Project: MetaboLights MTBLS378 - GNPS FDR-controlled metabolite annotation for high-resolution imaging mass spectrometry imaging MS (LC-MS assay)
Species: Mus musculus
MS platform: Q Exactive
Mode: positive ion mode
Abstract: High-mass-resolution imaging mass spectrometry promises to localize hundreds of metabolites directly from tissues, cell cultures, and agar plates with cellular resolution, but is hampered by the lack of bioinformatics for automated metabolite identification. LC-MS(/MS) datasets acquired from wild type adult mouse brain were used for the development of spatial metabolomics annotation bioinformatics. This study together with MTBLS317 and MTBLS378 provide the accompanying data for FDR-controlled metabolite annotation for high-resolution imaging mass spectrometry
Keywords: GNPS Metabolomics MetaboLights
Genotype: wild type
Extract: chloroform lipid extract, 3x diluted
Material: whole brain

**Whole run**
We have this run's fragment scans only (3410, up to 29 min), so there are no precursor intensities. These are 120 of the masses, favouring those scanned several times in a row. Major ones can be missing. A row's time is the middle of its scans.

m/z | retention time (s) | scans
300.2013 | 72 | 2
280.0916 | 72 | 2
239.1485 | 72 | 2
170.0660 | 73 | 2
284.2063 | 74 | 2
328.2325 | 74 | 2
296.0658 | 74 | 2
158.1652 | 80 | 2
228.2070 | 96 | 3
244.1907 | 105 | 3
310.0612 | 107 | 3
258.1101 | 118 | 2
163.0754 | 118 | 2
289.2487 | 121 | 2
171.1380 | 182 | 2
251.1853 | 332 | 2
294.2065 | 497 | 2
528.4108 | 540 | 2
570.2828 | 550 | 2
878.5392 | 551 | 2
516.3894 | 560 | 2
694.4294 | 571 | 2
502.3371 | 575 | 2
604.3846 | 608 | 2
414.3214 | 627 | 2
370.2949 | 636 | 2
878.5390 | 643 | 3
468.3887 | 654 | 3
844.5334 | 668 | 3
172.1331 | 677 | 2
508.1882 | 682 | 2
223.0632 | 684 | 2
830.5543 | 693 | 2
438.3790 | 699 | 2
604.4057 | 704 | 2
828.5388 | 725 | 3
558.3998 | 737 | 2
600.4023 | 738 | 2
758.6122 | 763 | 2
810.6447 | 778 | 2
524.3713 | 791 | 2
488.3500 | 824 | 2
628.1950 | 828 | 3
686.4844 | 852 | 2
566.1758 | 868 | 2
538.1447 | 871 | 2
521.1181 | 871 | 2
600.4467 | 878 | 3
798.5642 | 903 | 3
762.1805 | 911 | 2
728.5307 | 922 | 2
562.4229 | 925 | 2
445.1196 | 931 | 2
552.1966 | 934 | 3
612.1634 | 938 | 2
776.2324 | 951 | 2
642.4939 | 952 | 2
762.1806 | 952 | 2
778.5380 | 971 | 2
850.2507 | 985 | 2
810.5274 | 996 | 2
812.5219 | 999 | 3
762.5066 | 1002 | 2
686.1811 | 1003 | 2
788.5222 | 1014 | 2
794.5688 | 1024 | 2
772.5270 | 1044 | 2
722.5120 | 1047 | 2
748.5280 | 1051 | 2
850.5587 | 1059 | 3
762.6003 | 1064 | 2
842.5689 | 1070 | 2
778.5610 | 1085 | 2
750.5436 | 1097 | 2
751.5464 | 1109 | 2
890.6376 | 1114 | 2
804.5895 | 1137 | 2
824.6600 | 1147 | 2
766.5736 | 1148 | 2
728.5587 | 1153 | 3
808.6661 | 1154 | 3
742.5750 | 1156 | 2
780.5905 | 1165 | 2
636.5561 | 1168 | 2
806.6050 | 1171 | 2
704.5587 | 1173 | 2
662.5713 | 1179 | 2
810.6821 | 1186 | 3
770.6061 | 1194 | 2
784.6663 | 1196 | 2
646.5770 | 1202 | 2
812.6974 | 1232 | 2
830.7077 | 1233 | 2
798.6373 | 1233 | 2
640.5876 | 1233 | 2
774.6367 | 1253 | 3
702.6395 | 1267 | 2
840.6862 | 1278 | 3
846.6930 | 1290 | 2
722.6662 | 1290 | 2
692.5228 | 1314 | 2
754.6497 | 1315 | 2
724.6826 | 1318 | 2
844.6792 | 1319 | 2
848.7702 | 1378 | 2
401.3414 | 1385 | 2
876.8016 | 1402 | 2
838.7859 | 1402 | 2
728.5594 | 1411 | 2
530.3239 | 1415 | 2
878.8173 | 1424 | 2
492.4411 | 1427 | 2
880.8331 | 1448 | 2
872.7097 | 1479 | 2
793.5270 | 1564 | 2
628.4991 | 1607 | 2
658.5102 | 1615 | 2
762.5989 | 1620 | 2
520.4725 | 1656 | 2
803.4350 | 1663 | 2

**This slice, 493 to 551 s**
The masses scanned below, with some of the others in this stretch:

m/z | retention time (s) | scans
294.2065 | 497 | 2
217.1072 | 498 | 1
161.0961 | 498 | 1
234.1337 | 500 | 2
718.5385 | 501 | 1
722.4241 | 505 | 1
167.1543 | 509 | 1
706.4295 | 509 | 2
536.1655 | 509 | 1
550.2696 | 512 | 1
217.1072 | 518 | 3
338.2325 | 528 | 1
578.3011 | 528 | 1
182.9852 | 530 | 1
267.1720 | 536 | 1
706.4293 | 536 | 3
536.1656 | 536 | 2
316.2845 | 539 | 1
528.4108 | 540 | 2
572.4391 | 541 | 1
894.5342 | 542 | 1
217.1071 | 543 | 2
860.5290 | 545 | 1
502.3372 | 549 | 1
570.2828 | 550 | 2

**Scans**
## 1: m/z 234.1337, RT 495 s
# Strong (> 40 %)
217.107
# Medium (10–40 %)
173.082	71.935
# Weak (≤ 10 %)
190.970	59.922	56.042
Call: Tentative composition C10H20NO5+. (p = 0.52).
Ranked candidates for C10H16O5 [M+NH4]+:
- 20% Lactone G (AA-DEG), O=C1CCCCC(=O)OCCOCCO1
- 80% something else
Peak assignments:
- 173.082 C8H13O4+ (C2H7NO lost)
- 217.107 C10H17O5+ (NH3 lost)

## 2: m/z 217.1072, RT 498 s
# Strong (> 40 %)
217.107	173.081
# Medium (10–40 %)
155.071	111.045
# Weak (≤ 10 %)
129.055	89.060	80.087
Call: Composition C10H17O5+; not identified further. This scan alone may not settle the call. (p = 0.97).
Peak assignments:
- 89.060 C4H9O2+ (C6H8O3 lost)
- 111.045 C6H7O2+ (C4H10O3 lost)
- 129.055 C6H9O3+ (C4H8O2 lost)
- 155.071 C8H11O3+ (C2H6O2 lost)
- 173.081 C8H13O4+ (C2H4O lost)
- 217.107 precursor

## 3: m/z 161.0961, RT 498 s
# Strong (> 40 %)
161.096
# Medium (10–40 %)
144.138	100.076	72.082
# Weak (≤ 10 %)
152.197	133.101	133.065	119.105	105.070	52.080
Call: Composition C11H13O+; not identified further. This scan alone may not settle the call.

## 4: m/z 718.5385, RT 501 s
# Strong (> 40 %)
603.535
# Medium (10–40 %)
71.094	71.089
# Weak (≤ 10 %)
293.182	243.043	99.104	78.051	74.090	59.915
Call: Tentative composition C39H77NO8P+. (p = 0.82) Likely class: Glycerophospholipids.

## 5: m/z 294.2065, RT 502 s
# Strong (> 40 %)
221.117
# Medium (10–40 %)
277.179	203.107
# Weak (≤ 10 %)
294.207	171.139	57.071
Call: Composition C17H28NO3+; not identified further. (p = 0.99).
Peak assignments:
- 221.117 C13H17O3+ (C4H11N lost)
- 277.179 C17H25O3+ (NH3 lost)
- 294.207 precursor

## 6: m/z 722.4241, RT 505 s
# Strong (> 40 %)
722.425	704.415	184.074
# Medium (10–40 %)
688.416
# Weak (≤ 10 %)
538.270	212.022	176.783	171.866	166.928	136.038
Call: Tentative formulas, best first: C34H64N3O11S+, score 0.10. Neutral losses: H2O to 704.415.

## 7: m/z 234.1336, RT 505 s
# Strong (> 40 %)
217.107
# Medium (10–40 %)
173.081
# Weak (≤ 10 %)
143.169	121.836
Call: Tentative composition C10H20NO5+. (p = 0.74).
Ranked candidates for C10H16O5 [M+NH4]+:
- 29% Lactone G (AA-DEG), O=C1CCCCC(=O)OCCOCCO1
- 71% something else
Peak assignments:
- 173.081 C8H13O4+ (C2H7NO lost)
- 217.107 C10H17O5+ (NH3 lost)

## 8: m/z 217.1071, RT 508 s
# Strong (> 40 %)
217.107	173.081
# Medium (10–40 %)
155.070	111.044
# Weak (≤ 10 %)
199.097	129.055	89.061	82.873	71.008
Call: [M+H]+ of C10H16O5; a weak lead is Lactone G (AA-DEG), O=C1CCCCC(=O)OCCOCCO1 or something close to it. (p = 0.64).
Ranked candidates:
- 32% Lactone G (AA-DEG), O=C1CCCCC(=O)OCCOCCO1 as [M+H]+
- 7% bis(2-hydroxyethyl) hexanedioate, O=C(CCCCC(=O)OCCO)OCCO as [M+H-H2O]+
- 6% 6-[2-(2-hydroxyethoxy)ethoxy]-6-oxohexanoic acid, O=C(O)CCCCC(=O)OCCOCCO as [M+H-H2O]+
- 55% something else
Peak assignments:
- 89.061 C4H9O2+ (C6H8O3 lost)
- 111.044 C6H7O2+ (C4H10O3 lost)
- 129.055 C6H9O3+ (C4H8O2 lost)
- 155.070 C8H11O3+ (C2H6O2 lost)
- 173.081 C8H13O4+ (C2H4O lost)
- 199.097 C10H15O4+ (H2O lost)
- 217.107 precursor

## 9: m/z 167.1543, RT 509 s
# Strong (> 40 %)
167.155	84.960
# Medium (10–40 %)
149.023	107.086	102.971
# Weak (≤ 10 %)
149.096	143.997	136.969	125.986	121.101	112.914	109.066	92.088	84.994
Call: Tentative composition C10H19N2+. The call may need more than this one scan.

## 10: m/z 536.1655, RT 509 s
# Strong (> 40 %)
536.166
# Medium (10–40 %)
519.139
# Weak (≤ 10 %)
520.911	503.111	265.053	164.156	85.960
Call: Likely siloxane background ion. This scan alone may not settle the call. (p = 0.93)

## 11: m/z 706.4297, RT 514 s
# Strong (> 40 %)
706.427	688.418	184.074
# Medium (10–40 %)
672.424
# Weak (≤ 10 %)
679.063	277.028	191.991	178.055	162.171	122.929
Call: Tentative composition C35H65NO11P+.
Peak assignments:
- 184.074 C5H15NO4P+
- 191.991 CH7NO8P+
- 688.418 C35H63NO10P+ (H2O lost)
- 706.427 precursor

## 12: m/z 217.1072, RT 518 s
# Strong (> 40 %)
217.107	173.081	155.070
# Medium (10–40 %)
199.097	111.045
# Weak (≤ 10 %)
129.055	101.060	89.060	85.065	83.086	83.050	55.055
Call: [M+H]+ of C10H16O5; best candidate, uncertain: Lactone G (AA-DEG), O=C1CCCCC(=O)OCCOCCO1. This scan alone may not settle the call. (p = 0.58).
Ranked candidates for C10H16O5 [M+H]+:
- 58% Lactone G (AA-DEG), O=C1CCCCC(=O)OCCOCCO1
- 42% something else
Peak assignments:
- 89.060 C4H9O2+ (C6H8O3 lost)
- 101.060 C5H9O2+ (C5H8O3 lost)
- 111.045 C6H7O2+ (C4H10O3 lost)
- 129.055 C6H9O3+ (C4H8O2 lost)
- 155.070 C8H11O3+ (C2H6O2 lost)
- 173.081 C8H13O4+ (C2H4O lost)
- 199.097 C10H15O4+ (H2O lost)
- 217.107 precursor

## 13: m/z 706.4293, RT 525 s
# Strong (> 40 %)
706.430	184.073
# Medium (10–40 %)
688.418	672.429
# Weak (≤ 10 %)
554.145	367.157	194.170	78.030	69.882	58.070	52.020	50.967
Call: Tentative composition C35H65NO11P+.
Peak assignments:
- 52.020 C3H2N+
- 184.073 C5H15NO4P+
- 688.418 C35H63NO10P+ (H2O lost)
- 706.430 precursor

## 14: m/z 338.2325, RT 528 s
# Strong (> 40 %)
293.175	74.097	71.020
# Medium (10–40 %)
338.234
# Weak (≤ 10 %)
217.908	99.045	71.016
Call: Neutral losses: C2H7N to 293.175. Small ions: 74.097 C4H12N+.

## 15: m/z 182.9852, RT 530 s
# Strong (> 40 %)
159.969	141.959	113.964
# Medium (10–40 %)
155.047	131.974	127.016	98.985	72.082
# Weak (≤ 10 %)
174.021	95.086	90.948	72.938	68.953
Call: Reads as iron adduct ion (FeC5H7N2O2+). (p = 0.93)

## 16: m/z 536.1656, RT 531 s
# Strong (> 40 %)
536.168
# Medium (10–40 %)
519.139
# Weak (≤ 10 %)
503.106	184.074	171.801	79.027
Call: Likely siloxane background ion. This scan alone may not settle the call. (p = 0.93)

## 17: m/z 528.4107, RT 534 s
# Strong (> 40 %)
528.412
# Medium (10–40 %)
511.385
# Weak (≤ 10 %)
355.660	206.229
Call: [M+NH4]+ of C26H54O9; a weak lead is CCCCCCCCCCOCCOCCOCCOCCOCCOCCOCCOCCO or something close to it. This scan alone may not settle the call. (p = 0.65).
Peak assignments:
- 511.385 C26H55O9+ (NH3 lost)
- 528.412 precursor

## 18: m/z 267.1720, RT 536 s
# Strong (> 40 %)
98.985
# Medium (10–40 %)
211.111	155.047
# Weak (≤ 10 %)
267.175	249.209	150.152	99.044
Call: [M+H]+ of C12H27O4P: Tributyl phosphate, CCCCOP(=O)(OCCCC)OCCCC. (p = 0.92). Likely class: Organic phosphoric acids and derivatives.
Ranked candidates for C12H27O4P [M+H]+:
- 92% Tributyl phosphate, CCCCOP(=O)(OCCCC)OCCCC
- 8% something else
Peak assignments:
- 98.985 H4O4P+ (C12H24 lost)
- 155.047 C4H12O4P+ (C8H16 lost)
- 211.111 C8H20O4P+ (*OP(=O)(OCCCC)OCCCC)
- 267.175 precursor

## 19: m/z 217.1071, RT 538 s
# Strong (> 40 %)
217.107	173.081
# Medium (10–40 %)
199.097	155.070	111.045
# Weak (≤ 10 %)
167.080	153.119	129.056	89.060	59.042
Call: [M+H]+ of C10H16O5; a weak lead is Lactone G (AA-DEG), O=C1CCCCC(=O)OCCOCCO1 or something close to it. (p = 0.64).
Ranked candidates:
- 32% Lactone G (AA-DEG), O=C1CCCCC(=O)OCCOCCO1 as [M+H]+
- 7% bis(2-hydroxyethyl) hexanedioate, O=C(CCCCC(=O)OCCO)OCCO as [M+H-H2O]+
- 6% 6-[2-(2-hydroxyethoxy)ethoxy]-6-oxohexanoic acid, O=C(O)CCCCC(=O)OCCOCCO as [M+H-H2O]+
- 55% something else
Peak assignments:
- 89.060 C4H9O2+ (C6H8O3 lost)
- 111.045 C6H7O2+ (C4H10O3 lost)
- 129.056 C6H9O3+ (C4H8O2 lost)
- 155.070 C8H11O3+ (C2H6O2 lost)
- 173.081 C8H13O4+ (C2H4O lost)
- 199.097 C10H15O4+ (H2O lost)
- 217.107 precursor

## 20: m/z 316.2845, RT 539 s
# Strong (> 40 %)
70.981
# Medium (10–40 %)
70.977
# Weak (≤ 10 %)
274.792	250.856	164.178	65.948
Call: Tentative composition C18H38NO3+. Some main peaks are unassigned, so the spectrum may be mixed.

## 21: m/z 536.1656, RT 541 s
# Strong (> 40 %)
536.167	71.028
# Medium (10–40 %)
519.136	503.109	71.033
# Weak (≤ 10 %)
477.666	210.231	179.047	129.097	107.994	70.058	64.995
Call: Likely siloxane background ion. This scan alone may not settle the call. (p = 0.93)

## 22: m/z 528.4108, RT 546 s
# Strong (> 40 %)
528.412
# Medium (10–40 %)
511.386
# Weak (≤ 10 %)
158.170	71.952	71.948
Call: [M+NH4]+ of C26H54O9; a weak lead is CCCCCCCCCCOCCOCCOCCOCCOCCOCCOCCOCCO or something close to it. (p = 0.66). Likely class: Organooxygen compounds. This scan alone may not settle the call.
Peak assignments:
- 511.386 C26H55O9+ (NH3 lost)
- 528.412 precursor

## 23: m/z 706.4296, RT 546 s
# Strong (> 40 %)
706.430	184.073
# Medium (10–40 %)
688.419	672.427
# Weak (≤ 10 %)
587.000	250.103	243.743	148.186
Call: Tentative composition C35H65NO11P+.
Peak assignments:
- 184.073 C5H15NO4P+
- 688.419 C35H63NO10P+ (H2O lost)
- 706.430 precursor

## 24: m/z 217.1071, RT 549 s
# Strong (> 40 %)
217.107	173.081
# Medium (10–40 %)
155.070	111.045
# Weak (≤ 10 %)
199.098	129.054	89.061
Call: [M+H]+ of C10H16O5; a weak lead is Lactone G (AA-DEG), O=C1CCCCC(=O)OCCOCCO1 or something close to it. (p = 0.64).
Ranked candidates:
- 32% Lactone G (AA-DEG), O=C1CCCCC(=O)OCCOCCO1 as [M+H]+
- 7% bis(2-hydroxyethyl) hexanedioate, O=C(CCCCC(=O)OCCO)OCCO as [M+H-H2O]+
- 6% 6-[2-(2-hydroxyethoxy)ethoxy]-6-oxohexanoic acid, O=C(O)CCCCC(=O)OCCOCCO as [M+H-H2O]+
- 55% something else
Peak assignments:
- 89.061 C4H9O2+ (C6H8O3 lost)
- 111.045 C6H7O2+ (C4H10O3 lost)
- 129.054 C6H9O3+ (C4H8O2 lost)
- 155.070 C8H11O3+ (C2H6O2 lost)
- 173.081 C8H13O4+ (C2H4O lost)
- 199.098 C10H15O4+ (H2O lost)
- 217.107 precursor

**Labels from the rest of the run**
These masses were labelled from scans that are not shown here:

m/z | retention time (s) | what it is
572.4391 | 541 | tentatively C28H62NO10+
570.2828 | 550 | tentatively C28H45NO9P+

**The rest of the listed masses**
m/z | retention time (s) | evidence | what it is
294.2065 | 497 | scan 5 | C17H28NO3+
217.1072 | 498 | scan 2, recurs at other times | probably C10H17O5+ (perhaps background, or a peak's tail)
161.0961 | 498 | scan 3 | probably C11H13O+
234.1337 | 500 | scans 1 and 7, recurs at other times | tentatively C10H20NO5+ (perhaps background, or a peak's tail)
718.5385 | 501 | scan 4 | tentatively C39H77NO8P+
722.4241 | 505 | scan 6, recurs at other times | not assigned (perhaps background, or a peak's tail)
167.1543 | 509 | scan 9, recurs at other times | tentatively C10H19N2+ (perhaps background, or a peak's tail)
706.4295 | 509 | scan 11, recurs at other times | tentatively C35H65NO11P+ (perhaps background, or a peak's tail)
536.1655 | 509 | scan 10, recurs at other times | probably a siloxane background ion (perhaps background, or a peak's tail)
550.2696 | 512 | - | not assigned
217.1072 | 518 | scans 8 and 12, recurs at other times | tentatively Lactone G (AA-DEG) or an isomer, C10H16O5 [M+H]+, usually a lab contaminant (perhaps background, or a peak's tail)
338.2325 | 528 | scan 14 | not assigned
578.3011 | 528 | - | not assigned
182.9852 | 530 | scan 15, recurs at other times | probably an iron adduct ion (perhaps background, or a peak's tail)
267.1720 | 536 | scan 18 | Tributyl phosphate, C12H27O4P [M+H]+, usually a lab contaminant
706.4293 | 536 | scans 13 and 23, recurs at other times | tentatively C35H65NO11P+ (perhaps background, or a peak's tail)
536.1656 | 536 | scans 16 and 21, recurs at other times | probably a siloxane background ion (perhaps background, or a peak's tail)
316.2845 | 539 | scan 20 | tentatively C18H38NO3+ (the spectrum may be mixed)
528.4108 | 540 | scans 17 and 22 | tentatively CCCCCCCCCCOCCOCCOCCOCCOCCOCCOCCOCCO or an isomer, C26H54O9 [M+NH4]+, usually a lab contaminant
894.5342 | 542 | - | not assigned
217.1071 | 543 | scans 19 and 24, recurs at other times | tentatively Lactone G (AA-DEG) or an isomer, C10H16O5 [M+H]+, usually a lab contaminant (perhaps background, or a peak's tail)
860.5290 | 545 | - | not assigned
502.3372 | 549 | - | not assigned